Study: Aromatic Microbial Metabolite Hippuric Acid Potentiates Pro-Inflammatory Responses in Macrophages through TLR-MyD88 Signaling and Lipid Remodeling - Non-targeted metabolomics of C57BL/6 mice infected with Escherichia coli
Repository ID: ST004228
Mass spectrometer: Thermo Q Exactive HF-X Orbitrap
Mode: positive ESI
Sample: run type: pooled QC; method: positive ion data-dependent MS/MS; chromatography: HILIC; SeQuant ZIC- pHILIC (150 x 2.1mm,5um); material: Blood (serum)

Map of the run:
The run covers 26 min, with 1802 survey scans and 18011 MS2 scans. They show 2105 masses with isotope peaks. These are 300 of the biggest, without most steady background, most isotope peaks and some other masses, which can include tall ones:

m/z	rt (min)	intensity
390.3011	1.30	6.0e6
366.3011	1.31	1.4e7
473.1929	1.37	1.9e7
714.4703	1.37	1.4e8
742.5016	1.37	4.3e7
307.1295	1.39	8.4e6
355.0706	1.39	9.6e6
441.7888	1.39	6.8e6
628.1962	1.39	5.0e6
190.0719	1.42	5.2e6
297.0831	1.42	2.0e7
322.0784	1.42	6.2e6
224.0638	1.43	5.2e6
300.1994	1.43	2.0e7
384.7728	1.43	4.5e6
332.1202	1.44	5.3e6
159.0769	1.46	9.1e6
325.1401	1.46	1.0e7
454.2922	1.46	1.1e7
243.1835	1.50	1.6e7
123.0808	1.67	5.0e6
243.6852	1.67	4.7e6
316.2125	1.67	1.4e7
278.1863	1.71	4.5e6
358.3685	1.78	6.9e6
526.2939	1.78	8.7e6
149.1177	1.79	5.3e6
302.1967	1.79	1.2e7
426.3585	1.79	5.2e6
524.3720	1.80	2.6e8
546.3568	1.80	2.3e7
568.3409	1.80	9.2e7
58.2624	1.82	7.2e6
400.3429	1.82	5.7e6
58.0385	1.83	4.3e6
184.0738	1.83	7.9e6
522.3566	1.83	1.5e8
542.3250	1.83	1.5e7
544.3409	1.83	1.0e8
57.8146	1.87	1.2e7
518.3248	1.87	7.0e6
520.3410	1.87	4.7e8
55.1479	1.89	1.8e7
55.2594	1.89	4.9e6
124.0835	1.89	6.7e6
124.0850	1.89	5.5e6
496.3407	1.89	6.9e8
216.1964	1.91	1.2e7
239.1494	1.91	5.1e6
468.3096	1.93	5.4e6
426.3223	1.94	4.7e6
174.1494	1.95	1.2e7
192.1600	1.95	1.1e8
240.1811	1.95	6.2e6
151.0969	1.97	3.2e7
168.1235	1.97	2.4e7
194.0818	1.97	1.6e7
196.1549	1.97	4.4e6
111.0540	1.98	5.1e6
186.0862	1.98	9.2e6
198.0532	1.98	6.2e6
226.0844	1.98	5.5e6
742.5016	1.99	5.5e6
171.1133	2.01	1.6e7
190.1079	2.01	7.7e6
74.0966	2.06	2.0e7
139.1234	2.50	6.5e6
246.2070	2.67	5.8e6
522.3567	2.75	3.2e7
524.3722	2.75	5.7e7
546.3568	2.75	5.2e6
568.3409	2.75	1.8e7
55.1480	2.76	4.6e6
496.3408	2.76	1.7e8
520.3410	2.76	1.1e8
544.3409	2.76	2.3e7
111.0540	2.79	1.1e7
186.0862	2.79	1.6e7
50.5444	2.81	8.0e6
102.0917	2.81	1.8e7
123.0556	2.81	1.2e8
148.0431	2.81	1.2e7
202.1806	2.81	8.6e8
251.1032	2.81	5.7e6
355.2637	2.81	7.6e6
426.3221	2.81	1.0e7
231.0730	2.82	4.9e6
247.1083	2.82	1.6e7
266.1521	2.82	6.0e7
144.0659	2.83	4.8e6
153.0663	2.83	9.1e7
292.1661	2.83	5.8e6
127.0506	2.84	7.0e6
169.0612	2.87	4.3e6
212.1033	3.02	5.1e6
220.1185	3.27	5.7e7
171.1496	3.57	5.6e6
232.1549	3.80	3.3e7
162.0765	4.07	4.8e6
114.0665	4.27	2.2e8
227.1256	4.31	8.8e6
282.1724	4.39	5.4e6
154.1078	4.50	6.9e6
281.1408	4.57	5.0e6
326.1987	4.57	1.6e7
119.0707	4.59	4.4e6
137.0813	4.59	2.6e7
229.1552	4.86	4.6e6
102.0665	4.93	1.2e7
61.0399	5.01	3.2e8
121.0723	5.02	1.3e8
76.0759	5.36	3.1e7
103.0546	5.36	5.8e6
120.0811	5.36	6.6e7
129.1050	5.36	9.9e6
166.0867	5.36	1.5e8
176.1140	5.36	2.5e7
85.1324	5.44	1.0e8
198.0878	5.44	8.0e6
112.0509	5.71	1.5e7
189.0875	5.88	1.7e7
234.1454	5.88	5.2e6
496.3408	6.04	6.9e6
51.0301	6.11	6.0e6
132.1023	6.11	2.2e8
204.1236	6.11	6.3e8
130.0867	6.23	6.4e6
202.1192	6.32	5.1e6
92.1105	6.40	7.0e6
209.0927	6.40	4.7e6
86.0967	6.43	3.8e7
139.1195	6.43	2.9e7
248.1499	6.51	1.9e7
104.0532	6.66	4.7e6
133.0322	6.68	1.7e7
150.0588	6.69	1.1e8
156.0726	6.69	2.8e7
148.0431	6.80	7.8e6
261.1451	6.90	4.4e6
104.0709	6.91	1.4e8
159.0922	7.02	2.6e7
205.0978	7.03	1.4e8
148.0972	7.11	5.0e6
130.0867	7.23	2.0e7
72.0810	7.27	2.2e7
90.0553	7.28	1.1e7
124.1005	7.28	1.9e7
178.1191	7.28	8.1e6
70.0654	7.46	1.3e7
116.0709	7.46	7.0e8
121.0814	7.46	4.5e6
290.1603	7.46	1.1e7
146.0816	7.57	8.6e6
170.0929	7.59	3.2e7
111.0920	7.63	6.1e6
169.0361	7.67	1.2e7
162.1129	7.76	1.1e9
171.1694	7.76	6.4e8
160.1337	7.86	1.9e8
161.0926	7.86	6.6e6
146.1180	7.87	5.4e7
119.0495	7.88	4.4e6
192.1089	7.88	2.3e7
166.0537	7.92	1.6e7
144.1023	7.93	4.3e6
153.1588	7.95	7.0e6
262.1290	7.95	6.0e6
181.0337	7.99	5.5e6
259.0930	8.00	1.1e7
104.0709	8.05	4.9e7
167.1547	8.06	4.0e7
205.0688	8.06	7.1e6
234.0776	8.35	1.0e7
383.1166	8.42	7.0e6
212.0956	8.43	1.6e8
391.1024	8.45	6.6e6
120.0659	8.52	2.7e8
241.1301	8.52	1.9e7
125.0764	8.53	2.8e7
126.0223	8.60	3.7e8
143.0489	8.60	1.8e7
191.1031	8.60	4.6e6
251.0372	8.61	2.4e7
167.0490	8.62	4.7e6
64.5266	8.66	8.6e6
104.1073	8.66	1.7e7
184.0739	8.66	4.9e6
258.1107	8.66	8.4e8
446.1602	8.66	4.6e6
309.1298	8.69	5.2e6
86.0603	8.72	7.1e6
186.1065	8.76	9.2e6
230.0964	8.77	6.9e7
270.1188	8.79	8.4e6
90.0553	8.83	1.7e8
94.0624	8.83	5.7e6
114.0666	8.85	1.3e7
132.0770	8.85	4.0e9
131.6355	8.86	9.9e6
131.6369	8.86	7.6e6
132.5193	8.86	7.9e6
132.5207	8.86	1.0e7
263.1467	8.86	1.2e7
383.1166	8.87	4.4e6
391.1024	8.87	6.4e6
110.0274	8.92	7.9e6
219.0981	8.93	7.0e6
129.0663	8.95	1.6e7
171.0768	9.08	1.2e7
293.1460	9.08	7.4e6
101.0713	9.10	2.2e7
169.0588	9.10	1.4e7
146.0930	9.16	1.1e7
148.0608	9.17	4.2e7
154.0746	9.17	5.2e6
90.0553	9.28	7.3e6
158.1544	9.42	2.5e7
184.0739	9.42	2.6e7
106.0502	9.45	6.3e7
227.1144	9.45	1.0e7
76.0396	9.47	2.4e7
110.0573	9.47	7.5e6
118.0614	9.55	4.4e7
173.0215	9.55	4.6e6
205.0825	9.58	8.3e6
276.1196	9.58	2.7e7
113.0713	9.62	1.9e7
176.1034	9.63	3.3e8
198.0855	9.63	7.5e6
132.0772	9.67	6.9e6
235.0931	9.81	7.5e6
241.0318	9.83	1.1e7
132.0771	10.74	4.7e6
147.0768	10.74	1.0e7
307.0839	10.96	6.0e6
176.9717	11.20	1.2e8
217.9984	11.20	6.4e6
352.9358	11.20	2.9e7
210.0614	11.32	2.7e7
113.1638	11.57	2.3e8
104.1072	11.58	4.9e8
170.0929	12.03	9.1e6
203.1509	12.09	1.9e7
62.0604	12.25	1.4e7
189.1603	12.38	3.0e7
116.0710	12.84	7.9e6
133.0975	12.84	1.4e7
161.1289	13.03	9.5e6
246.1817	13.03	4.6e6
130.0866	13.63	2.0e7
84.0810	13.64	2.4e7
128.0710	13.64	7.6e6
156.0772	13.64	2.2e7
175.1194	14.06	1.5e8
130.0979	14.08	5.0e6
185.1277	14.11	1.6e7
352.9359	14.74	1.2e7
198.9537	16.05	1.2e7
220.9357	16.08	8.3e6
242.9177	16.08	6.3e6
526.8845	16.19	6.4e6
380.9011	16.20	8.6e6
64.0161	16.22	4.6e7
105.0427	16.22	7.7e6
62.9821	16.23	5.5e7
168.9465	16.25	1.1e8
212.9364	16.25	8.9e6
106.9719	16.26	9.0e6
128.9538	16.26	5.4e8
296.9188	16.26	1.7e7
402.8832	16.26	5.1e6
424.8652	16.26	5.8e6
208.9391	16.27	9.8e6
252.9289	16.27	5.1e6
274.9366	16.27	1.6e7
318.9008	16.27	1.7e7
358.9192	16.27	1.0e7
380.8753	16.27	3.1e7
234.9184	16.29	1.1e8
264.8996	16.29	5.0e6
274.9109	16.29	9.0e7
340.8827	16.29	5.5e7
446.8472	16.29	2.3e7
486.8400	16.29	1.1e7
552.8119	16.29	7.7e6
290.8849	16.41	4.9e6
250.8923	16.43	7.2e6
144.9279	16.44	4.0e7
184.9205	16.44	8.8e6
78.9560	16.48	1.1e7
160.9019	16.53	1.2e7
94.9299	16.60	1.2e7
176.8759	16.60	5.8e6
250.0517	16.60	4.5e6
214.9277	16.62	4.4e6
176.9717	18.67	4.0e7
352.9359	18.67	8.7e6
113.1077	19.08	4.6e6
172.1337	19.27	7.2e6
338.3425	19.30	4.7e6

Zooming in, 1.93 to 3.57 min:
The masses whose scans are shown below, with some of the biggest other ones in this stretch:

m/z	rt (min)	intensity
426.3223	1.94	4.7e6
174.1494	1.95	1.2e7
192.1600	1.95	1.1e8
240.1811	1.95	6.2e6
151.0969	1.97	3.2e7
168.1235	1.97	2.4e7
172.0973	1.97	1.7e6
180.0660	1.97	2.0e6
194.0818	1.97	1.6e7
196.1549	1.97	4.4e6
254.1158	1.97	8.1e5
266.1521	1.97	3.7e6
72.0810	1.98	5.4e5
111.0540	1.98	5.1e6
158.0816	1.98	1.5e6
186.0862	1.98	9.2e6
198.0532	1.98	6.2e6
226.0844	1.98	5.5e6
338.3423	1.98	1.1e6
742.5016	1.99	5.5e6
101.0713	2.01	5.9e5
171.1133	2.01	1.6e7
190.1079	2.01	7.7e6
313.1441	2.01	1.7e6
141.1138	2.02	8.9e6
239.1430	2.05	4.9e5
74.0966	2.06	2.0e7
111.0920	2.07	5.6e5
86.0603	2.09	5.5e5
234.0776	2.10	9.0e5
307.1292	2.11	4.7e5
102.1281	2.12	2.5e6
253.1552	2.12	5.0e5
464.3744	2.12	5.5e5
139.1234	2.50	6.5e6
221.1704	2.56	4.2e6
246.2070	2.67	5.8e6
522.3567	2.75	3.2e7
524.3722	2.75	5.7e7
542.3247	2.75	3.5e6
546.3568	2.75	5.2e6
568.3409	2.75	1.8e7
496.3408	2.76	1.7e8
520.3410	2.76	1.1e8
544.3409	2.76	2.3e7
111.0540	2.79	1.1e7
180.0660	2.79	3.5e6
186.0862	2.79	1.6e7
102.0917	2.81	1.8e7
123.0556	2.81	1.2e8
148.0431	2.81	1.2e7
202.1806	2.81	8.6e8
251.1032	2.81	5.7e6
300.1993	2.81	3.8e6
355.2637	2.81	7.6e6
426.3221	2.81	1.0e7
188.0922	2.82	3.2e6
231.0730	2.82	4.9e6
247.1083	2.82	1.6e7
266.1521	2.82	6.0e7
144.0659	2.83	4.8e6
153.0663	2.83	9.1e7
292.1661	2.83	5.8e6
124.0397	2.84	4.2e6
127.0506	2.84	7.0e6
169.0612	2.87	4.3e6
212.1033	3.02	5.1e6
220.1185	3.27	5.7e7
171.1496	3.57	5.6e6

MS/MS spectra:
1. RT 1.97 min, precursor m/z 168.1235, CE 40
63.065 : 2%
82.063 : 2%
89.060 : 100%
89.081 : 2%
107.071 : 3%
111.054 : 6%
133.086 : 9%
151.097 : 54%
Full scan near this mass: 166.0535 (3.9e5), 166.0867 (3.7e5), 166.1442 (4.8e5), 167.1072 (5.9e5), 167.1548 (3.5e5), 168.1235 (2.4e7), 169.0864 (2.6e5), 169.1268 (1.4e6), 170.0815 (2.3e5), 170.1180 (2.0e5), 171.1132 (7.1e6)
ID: Tentatively Triethylene glycol, OCCOCCOCCO or a related isomer (C6H14O4, [M+NH4]+). (p = 0.52). Class: Organooxygen compounds.
Peaks:
  m/z 89.060 C4H9O2+
  m/z 133.086 C6H13O3+ loss of H2O + NH3
  m/z 151.097 C6H15O4+ loss of NH3
Candidates for C6H14O4 [M+NH4]+, with the chance of each:
  49% Triethylene glycol, OCCOCCOCCO
  51% none of these

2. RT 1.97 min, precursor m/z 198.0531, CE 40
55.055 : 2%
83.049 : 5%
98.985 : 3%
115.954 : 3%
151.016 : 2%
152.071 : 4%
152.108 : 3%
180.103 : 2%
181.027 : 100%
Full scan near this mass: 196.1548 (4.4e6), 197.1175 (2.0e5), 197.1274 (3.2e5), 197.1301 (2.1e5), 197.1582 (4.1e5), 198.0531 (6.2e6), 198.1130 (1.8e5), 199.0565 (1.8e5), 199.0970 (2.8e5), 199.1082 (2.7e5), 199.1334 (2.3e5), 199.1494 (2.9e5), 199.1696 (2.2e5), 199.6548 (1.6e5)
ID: Ion formula C5H13NO5P+; adduct and structure open. (p = 0.99).
Peaks:
  m/z 83.049 C5H7O+
  m/z 181.027 C5H10O5P+ loss of NH3
Candidates for C5H9O5P [M+NH4]+, with the chance of each:
  22% O=P12OCC(CO)(CO1)CO2
  78% none of these

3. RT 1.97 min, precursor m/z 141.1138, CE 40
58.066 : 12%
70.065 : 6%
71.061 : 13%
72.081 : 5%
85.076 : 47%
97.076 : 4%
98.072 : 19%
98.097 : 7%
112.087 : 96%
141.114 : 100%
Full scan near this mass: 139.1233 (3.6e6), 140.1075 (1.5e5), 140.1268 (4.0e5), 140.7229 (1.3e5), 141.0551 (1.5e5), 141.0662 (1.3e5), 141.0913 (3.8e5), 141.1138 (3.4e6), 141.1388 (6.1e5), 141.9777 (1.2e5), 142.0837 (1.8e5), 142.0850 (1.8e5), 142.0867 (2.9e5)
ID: [M+H]+ of Methenamine (C6H12N4); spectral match. C1N2CN3CN1CN(C2)C3.
Peaks:
  m/z 58.066 C3H8N+ loss of C3H5N3
  m/z 71.061 C3H7N2+ loss of C3H6N2
  m/z 85.076 C4H9N2+ loss of C2H4N2
  m/z 98.072 C4H8N3+ loss of C2H5N
  m/z 112.087 C5H10N3+ loss of CH3N
  m/z 141.114 C6H13N4+ precursor

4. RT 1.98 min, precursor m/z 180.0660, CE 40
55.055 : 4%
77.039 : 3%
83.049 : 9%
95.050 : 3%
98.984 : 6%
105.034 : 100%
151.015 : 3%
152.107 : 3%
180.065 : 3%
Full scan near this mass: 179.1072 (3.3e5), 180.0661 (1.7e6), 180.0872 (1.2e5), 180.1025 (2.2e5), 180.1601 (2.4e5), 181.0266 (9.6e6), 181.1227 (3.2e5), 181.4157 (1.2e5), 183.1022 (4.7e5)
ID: Ion formula C9H10NO3+; adduct and structure open. (p = 1.00). Class: Benzene and substituted derivatives.
Peaks:
  m/z 55.055 C4H7+
  m/z 83.049 C5H7O+ loss of C4H3NO2
  m/z 105.034 C7H5O+ loss of C2H5NO2
  m/z 180.065 C9H10NO3+ precursor

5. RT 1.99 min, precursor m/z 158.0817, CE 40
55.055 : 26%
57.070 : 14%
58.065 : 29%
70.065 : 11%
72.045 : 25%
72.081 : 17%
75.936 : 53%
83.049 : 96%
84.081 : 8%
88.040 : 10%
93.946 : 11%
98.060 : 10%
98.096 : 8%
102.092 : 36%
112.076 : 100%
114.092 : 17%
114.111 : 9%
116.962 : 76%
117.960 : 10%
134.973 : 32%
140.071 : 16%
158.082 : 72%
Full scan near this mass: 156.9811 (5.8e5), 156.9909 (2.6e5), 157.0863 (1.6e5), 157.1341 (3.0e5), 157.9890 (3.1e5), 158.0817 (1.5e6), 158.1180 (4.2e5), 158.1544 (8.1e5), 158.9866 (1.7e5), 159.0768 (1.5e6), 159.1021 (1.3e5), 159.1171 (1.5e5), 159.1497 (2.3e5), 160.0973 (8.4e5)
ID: Ion formula C7H12NO3+; adduct and structure open. (p = 0.99).
Peaks:
  m/z 55.055 C4H7+
  m/z 57.070 C4H9+
  m/z 58.065 C3H8N+
  m/z 70.065 C4H8N+ loss of C3H4O3
  m/z 72.045 C3H6NO+ loss of C4H6O2
  m/z 72.081 C4H10N+ loss of C3H2O3
  m/z 83.049 C5H7O+ loss of C2H5NO2
  m/z 84.081 C5H10N+ loss of C2H2O3
  m/z 88.040 C3H6NO2+ loss of C4H6O
  m/z 98.060 C5H8NO+ loss of C2H4O2
  m/z 102.092 C5H12NO+ loss of C2O2
  m/z 112.076 C6H10NO+ loss of CH2O2
  m/z 114.092 C6H12NO+ loss of CO2
  m/z 140.071 C7H10NO2+ loss of H2O
  m/z 158.082 C7H12NO3+ precursor

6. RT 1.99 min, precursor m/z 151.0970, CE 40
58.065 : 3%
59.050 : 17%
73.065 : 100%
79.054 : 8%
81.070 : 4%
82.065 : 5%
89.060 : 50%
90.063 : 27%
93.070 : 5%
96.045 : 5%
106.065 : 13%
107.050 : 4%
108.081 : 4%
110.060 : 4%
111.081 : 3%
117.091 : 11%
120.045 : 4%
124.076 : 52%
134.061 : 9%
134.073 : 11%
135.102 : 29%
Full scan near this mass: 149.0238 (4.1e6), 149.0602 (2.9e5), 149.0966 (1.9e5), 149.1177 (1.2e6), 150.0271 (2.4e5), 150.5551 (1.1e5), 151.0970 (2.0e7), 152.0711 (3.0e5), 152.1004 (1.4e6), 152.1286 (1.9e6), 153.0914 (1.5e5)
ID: Appears at about the same time as scan 1, and the two masses fit one molecule, C6H14O4, as [M+NH4]+ there and [M+H]+ here. That would make the ion C6H15O4+.
Peaks:
  m/z 59.050 C3H7O+ loss of C3H8O3
  m/z 73.065 C4H9O+ loss of C2H6O3
  m/z 79.054 C6H7+
  m/z 89.060 C4H9O2+ loss of C2H6O2

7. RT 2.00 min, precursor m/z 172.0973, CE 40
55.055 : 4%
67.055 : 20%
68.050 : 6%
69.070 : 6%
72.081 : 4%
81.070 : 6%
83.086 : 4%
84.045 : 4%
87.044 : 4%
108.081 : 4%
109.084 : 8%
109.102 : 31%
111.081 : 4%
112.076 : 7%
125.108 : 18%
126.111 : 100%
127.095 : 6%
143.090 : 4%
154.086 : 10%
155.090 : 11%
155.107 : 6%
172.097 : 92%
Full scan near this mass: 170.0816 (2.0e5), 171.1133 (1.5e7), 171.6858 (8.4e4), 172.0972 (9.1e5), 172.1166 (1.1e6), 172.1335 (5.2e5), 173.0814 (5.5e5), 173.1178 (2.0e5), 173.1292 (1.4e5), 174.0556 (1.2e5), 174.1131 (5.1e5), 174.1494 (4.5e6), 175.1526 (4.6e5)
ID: Ion formula C8H14NO3+; adduct and structure open. The spectrum may be mixed.

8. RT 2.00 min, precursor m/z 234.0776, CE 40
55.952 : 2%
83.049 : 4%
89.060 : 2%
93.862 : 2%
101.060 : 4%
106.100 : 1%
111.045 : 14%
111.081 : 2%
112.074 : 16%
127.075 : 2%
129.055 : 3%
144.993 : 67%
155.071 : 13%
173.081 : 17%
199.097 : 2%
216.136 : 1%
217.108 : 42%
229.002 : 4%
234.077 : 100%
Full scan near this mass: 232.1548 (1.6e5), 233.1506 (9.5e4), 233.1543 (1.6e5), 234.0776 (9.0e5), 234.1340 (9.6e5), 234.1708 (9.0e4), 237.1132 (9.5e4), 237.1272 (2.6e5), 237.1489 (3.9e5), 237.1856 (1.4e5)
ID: Ion C7H17NNaO4S+, likely [M+Na]+ of C7H17NO4S; structure open. (p = 0.75) Class: Organic sulfonic acids and derivatives. The spectrum may be mixed.
Peaks:
  m/z 83.049 C5H7O+
  m/z 101.060 C5H9O2+
  m/z 111.045 C6H7O2+
  m/z 112.074 C4H11NNaO+
  m/z 129.055 C6H9O3+
  m/z 144.993 C3H6NaO3S+ loss of C4H11NO
  m/z 234.077 C7H17NNaO4S+ precursor
Candidates for C7H17NO4S [M+Na]+, with the chance of each:
  35% C[N+](C)(CCO)CCCS(=O)(=O)[O-]
  65% none of these

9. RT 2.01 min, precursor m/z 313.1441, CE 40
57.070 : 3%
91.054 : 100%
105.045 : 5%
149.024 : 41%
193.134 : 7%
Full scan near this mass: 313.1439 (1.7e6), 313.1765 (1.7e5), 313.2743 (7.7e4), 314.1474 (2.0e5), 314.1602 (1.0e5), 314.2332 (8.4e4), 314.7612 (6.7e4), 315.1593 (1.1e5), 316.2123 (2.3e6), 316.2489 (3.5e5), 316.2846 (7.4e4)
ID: [M+H]+ of C19H20O4; probably Benzyl butyl phthalate, CCCCOC(=O)c1ccccc1C(=O)OCc1ccccc1 or a near isomer. (p = 0.85).
Peaks:
  m/z 91.054 C7H7+
  m/z 149.024 C8H5O3+

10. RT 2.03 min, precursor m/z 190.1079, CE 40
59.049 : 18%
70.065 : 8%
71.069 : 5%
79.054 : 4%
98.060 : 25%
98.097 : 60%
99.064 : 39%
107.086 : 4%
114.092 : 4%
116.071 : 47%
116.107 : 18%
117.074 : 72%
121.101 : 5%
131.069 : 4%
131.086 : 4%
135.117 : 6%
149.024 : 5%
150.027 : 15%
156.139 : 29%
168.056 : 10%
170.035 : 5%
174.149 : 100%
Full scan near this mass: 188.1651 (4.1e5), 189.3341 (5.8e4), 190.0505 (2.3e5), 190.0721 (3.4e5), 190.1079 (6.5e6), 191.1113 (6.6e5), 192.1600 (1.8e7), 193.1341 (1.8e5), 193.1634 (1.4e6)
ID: Ion formula probably C8H16NO4+. Much of the strong signal is not assigned to this ion.

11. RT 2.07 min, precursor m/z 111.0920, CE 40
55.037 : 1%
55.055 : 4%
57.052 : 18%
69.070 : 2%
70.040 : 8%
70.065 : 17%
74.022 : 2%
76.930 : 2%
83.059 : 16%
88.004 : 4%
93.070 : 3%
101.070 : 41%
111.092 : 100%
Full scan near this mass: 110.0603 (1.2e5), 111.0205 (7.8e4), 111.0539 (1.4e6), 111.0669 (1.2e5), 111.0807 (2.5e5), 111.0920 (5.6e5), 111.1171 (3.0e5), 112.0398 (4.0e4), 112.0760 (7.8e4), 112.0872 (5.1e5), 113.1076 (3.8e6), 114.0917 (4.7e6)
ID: Ion formula C6H11N2+; adduct and structure open. The spectrum may be mixed.

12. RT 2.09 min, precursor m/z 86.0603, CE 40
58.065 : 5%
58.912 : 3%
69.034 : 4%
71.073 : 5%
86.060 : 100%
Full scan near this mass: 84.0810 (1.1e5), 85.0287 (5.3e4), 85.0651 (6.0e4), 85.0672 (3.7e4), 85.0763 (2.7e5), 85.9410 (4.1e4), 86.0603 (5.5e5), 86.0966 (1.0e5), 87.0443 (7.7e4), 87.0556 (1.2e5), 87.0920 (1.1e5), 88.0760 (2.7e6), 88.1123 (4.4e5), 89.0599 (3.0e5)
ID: Ion C4H8NO+, likely [M+H]+ of C4H7NO; structure open. (p = 0.78).
Peaks:
  m/z 58.065 C3H8N+ loss of CO
  m/z 69.034 C4H5O+ loss of NH3
  m/z 86.060 C4H8NO+ precursor

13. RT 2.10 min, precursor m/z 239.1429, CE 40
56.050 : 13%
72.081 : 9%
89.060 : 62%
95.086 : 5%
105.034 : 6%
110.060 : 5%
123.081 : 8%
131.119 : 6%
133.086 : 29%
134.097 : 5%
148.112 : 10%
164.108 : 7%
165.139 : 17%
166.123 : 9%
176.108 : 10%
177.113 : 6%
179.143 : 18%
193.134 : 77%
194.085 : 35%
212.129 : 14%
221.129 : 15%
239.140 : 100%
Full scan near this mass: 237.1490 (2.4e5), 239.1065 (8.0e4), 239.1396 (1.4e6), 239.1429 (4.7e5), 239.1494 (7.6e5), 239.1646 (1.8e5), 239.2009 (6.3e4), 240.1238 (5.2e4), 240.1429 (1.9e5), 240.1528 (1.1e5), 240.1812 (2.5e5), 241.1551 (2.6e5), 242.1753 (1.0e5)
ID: Mass differences fit C2H7N to 194.085. By mass alone: 133.086 C6H13O3+, 131.119 C6H15N2O+, 95.086 C7H11+, 89.060 C4H9O2+, 72.081 C4H10N+. The spectrum may be mixed.

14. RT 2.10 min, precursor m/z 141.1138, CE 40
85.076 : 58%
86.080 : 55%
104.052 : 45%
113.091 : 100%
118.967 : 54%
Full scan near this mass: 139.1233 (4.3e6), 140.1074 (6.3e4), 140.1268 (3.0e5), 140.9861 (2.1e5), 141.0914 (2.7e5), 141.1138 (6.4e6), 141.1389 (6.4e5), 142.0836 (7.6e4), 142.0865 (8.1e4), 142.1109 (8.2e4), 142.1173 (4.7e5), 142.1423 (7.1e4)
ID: Ion C6H13N4+, likely [M+H]+ of C6H12N4; structure open. Much of the strong signal is not assigned to this ion.

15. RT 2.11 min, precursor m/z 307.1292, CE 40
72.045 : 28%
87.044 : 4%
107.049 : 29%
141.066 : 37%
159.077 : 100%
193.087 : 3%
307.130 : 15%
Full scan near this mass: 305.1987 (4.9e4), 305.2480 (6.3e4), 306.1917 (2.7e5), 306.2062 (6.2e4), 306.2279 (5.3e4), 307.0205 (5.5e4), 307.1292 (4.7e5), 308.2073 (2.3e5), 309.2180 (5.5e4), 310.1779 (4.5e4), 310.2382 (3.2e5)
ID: Ion formula probably C15H19N2O5+. Another ion of the same compound would help confirm this. (p = 0.81).
Peaks:
  m/z 72.045 C3H6NO+
  m/z 87.044 C4H7O2+
  m/z 107.049 C7H7O+
  m/z 141.066 C6H9N2O2+
  m/z 159.077 C6H11N2O3+
  m/z 307.130 C15H19N2O5+ precursor

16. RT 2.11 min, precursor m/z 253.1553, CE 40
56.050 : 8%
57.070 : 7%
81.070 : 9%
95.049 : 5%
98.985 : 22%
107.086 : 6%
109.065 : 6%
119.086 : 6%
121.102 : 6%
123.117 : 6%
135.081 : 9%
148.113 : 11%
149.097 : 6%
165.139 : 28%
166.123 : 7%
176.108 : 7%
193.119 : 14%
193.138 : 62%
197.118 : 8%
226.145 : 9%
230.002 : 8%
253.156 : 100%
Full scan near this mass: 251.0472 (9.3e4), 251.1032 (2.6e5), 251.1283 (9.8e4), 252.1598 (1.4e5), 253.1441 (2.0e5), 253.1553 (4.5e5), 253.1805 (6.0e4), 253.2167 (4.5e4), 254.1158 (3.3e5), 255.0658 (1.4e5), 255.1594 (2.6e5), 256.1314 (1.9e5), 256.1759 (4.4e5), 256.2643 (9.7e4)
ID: Mass differences fit HCN to 226.145. By mass alone: 166.123 C10H16NO+, 165.139 C10H17N2+, 149.097 C10H13O+, 148.113 C10H14N+, 135.081 C9H11O+, 123.117 C9H15+, 121.102 C9H13+, 119.086 C9H11+, 109.065 C7H9O+, 107.086 C8H11+, 95.049 C6H7O+, 81.070 C6H9+, 57.070 C4H9+, 56.050 C3H6N+.

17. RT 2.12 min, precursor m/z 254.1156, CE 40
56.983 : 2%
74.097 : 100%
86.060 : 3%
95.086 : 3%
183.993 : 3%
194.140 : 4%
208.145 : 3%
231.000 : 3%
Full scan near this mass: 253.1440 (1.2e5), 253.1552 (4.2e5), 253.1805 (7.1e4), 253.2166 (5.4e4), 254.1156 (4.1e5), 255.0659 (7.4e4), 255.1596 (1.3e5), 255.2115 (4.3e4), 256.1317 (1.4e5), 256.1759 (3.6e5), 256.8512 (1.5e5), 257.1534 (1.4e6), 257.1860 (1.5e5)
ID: By mass alone: 74.097 C4H12N+. Formula candidates: C9H21NO5P+, score 0.47.

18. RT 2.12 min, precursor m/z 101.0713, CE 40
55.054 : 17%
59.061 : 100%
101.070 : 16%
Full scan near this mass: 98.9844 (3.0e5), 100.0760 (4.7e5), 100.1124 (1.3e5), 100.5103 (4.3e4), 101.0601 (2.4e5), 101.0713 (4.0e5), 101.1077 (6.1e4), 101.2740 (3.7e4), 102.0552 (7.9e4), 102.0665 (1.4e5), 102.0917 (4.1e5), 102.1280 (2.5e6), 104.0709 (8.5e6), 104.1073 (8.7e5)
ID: Ion C4H9N2O+, likely [M+H]+ of C4H8N2O; structure open. (p = 0.89).
Peaks:
  m/z 59.061 C2H7N2+ loss of C2H2O

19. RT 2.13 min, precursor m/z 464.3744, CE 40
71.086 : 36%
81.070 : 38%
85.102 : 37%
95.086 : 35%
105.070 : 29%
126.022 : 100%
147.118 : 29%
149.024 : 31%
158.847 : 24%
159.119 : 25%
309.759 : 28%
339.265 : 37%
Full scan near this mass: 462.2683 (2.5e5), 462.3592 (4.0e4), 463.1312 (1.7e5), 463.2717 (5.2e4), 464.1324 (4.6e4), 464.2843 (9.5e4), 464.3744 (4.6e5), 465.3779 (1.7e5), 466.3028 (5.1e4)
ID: Ion formula probably C28H50NO4+. (p = 0.66).
Peaks:
  m/z 71.086 C5H11+
  m/z 81.070 C6H9+
  m/z 85.102 C6H13+
  m/z 95.086 C7H11+
  m/z 105.070 C8H9+
  m/z 147.118 C11H15+
  m/z 149.024 C8H5O3+

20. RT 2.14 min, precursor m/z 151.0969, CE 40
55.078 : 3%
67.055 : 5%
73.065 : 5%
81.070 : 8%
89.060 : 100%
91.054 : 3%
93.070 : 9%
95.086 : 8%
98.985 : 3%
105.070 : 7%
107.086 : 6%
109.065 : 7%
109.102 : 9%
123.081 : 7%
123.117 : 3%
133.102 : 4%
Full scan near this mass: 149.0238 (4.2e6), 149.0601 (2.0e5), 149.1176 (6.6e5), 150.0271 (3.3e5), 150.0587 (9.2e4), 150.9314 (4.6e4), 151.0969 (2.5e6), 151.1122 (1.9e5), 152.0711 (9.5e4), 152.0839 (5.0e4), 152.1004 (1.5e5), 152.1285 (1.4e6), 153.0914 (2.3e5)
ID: Appears at about the same time as scan 1, and the two masses fit one molecule, C6H14O4, as [M+NH4]+ there and [M+H]+ here. Tentatively Triethylene glycol, OCCOCCOCCO or a related isomer (C6H14O4, [M+H]+). (p = 0.51). Class: Organooxygen compounds.
Peaks:
  m/z 67.055 C5H7+
  m/z 73.065 C4H9O+ loss of C2H6O3
  m/z 89.060 C4H9O2+ loss of C2H6O2
Candidates for C6H14O4 [M+H]+, with the chance of each:
  46% Triethylene glycol, OCCOCCOCCO
  54% none of these

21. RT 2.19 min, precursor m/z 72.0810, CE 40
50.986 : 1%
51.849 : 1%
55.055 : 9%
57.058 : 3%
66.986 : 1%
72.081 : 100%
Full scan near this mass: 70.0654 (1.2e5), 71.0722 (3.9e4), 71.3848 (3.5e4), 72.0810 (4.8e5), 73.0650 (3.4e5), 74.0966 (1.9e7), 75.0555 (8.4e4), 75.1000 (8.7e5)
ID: Ion C4H10N+, likely [M+H]+ of C4H9N; structure open. (p = 0.90).
Peaks:
  m/z 55.055 C4H7+ loss of NH3
  m/z 72.081 C4H10N+ precursor
Candidates, with the chance of each:
  24% Pyrrolidine, C1CCNC1 as [M+H]+
  5% 1-amino-2-methylpropan-2-ol, CC(C)(O)CN as [M+H-H2O]+
  71% none of these

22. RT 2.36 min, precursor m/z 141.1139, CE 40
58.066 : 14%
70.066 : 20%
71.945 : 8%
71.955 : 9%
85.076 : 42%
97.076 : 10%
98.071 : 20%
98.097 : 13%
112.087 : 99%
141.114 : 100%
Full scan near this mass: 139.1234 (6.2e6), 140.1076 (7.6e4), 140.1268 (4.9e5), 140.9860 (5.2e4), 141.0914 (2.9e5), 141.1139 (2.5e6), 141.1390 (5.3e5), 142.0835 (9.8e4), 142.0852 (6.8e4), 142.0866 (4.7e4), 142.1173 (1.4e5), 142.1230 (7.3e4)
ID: Ion C6H13N4+, likely [M+H]+ of C6H12N4; structure open. (p = 0.98). Class: Diazinanes.
Peaks:
  m/z 58.066 C3H8N+ loss of C3H5N3
  m/z 70.066 C4H8N+ loss of C2H5N3
  m/z 85.076 C4H9N2+ loss of C2H4N2
  m/z 97.076 C5H9N2+ loss of CH4N2
  m/z 98.071 C4H8N3+ loss of C2H5N
  m/z 112.087 C5H10N3+ loss of CH3N
  m/z 141.114 C6H13N4+ precursor

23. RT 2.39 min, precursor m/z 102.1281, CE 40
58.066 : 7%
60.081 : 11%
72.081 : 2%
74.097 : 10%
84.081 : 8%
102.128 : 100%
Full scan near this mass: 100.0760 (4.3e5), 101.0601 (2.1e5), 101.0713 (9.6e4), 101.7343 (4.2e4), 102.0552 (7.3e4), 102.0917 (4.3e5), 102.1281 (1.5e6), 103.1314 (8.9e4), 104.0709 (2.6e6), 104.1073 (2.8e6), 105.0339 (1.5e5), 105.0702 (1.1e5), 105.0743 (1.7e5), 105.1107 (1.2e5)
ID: Ion formula C6H16N+; adduct and structure open. (p = 1.00). Class: Organonitrogen compounds.
Peaks:
  m/z 58.066 C3H8N+ loss of C3H8
  m/z 60.081 C3H10N+ loss of C3H6
  m/z 72.081 C4H10N+ loss of C2H6
  m/z 74.097 C4H12N+ loss of C2H4
  m/z 102.128 C6H16N+ precursor

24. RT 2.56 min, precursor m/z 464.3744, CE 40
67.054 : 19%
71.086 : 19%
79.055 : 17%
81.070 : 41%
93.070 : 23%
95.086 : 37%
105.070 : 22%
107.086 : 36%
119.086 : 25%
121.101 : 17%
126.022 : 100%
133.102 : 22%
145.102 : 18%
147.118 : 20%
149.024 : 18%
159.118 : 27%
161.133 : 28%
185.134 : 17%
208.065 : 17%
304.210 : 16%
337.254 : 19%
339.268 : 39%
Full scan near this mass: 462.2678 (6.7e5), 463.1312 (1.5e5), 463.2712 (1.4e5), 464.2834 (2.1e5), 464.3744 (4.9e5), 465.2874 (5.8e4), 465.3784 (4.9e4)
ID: By mass alone: 161.133 C12H17+, 159.118 C12H15+, 145.102 C11H13+, 121.101 C9H13+, 119.086 C9H11+, 107.086 C8H11+, 105.070 C8H9+, 95.086 C7H11+, 93.070 C7H9+, 81.070 C6H9+, 79.055 C6H7+, 71.086 C5H11+, 67.054 C5H7+.

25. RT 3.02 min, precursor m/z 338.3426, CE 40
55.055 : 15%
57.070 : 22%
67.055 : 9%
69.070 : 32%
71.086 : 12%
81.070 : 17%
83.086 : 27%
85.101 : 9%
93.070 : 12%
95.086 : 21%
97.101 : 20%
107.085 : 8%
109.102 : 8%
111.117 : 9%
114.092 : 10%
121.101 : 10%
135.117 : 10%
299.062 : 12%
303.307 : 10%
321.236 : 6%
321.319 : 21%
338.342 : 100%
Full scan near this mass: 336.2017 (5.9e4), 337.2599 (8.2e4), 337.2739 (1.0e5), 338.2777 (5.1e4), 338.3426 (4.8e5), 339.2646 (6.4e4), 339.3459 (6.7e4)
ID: Level 3: C22H43NO | [M+H]+ | FA 22:1 amide or isomer.
Peaks:
  m/z 55.055 C4H7+
  m/z 57.070 C4H9+
  m/z 69.070 C5H9+
  m/z 71.086 C5H11+
  m/z 81.070 C6H9+
  m/z 83.086 C6H11+
  m/z 93.070 C7H9+
  m/z 95.086 C7H11+
  m/z 97.101 C7H13+
  m/z 107.085 C8H11+
  m/z 109.102 C8H13+
  m/z 111.117 C8H15+
  m/z 114.092 C6H12NO+
  m/z 121.101 C9H13+
  m/z 135.117 C10H15+
  m/z 338.342 C22H44NO+ precursor

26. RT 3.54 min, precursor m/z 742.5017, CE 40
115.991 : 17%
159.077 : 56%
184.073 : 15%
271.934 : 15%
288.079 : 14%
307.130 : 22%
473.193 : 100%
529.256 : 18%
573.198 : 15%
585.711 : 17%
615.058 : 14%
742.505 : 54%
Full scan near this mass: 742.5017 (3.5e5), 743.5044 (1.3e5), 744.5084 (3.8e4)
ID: Ion formula probably C42H68N3O8+. (p = 0.66).
Peaks:
  m/z 159.077 C6H11N2O3+
  m/z 288.079 C19H12O3+•
  m/z 307.130 C15H19N2O5+
  m/z 473.193 C24H29N2O8+
  m/z 529.256 C28H37N2O8+
  m/z 742.505 C42H68N3O8+ precursor

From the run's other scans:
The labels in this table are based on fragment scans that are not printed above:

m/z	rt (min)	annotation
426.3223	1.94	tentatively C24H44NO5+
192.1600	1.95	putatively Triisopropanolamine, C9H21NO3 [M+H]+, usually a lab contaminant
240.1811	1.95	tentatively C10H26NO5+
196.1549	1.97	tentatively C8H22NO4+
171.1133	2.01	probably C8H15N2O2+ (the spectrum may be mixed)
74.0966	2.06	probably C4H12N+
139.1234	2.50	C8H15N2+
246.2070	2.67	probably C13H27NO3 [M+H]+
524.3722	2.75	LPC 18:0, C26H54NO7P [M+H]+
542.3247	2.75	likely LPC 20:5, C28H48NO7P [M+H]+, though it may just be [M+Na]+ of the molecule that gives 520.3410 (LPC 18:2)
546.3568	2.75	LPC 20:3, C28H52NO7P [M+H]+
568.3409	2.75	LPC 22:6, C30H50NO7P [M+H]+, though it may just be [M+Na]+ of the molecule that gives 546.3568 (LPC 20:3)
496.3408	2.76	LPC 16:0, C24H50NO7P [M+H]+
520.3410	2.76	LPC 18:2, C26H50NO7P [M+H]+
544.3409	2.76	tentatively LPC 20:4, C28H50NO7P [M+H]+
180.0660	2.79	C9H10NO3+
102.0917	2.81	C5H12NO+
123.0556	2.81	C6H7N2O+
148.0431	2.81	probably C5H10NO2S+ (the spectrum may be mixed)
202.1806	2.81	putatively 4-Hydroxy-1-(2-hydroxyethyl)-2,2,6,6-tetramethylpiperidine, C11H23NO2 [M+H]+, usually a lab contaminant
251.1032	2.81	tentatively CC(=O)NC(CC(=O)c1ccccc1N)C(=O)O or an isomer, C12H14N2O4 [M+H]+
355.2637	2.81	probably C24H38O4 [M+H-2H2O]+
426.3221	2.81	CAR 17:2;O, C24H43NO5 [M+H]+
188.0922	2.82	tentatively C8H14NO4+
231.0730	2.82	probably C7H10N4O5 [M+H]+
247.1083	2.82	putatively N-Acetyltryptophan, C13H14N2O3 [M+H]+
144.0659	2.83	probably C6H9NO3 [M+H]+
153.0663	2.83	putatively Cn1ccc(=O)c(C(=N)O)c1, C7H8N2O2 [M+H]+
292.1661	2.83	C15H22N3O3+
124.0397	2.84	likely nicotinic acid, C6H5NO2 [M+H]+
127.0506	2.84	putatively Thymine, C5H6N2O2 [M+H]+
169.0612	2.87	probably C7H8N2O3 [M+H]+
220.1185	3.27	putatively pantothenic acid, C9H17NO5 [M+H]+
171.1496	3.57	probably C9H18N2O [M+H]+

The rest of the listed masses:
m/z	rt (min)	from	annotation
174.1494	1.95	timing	probably [M+H-H2O]+ of the molecule that gives 192.1600 (putatively Triisopropanolamine), usually a lab contaminant
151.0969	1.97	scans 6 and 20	tentatively Triethylene glycol or an isomer, C6H14O4 [M+H]+, usually a lab contaminant
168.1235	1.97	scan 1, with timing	probably [M+NH4]+ of the molecule that gives 151.0969 (tentatively Triethylene glycol or an isomer), usually a lab contaminant
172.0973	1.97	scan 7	probably C8H14NO3+ (the spectrum may be mixed)
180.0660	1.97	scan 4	C9H10NO3+
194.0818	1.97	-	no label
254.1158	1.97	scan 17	no label
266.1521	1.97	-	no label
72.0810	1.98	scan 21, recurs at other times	probably C4H9N [M+H]+ (perhaps background, or a peak's tail)
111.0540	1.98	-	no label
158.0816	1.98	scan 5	C7H12NO3+
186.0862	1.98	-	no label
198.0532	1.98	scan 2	C5H13NO5P+
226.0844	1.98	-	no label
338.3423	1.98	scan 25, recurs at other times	tentatively FA 22:1 amide or an isomer, C22H43NO [M+H]+, usually a lab contaminant (perhaps background, or a peak's tail)
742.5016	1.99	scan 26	tentatively C42H68N3O8+
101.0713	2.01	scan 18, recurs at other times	probably C4H8N2O [M+H]+ (perhaps background, or a peak's tail)
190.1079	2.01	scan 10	tentatively C8H16NO4+ (the spectrum may be mixed)
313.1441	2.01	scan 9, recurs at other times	likely Benzyl butyl phthalate or an isomer, C19H20O4 [M+H]+, usually a lab contaminant (perhaps background, or a peak's tail)
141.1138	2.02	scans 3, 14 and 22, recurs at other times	putatively Methenamine, C6H12N4 [M+H]+, usually a lab contaminant (perhaps background, or a peak's tail)
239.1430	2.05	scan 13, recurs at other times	no label (perhaps background, or a peak's tail)
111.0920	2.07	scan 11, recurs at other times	probably C6H11N2+ (the spectrum may be mixed) (perhaps background, or a peak's tail)
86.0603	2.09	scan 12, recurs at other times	probably C4H7NO [M+H]+ (perhaps background, or a peak's tail)
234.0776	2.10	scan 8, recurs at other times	probably C7H17NO4S [M+Na]+ (the spectrum may be mixed) (perhaps background, or a peak's tail)
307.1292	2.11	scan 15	tentatively C15H19N2O5+
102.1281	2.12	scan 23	C6H16N+
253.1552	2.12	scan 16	no label
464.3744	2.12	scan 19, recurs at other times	tentatively C28H50NO4+ (perhaps background, or a peak's tail)
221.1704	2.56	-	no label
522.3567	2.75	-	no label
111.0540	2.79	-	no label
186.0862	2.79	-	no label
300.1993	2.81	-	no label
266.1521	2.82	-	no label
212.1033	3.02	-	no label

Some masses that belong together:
- At 1.95 min, 2 masses probably come from one molecule, putatively Triisopropanolamine (C9H21NO3), usually a lab contaminant: 192.1600 [M+H]+ and 174.1494 [M+H-H2O]+.
- At 1.97 min, 2 masses probably come from one molecule, tentatively Triethylene glycol or an isomer (C6H14O4), usually a lab contaminant: 151.0969 [M+H]+ and 168.1235 [M+NH4]+.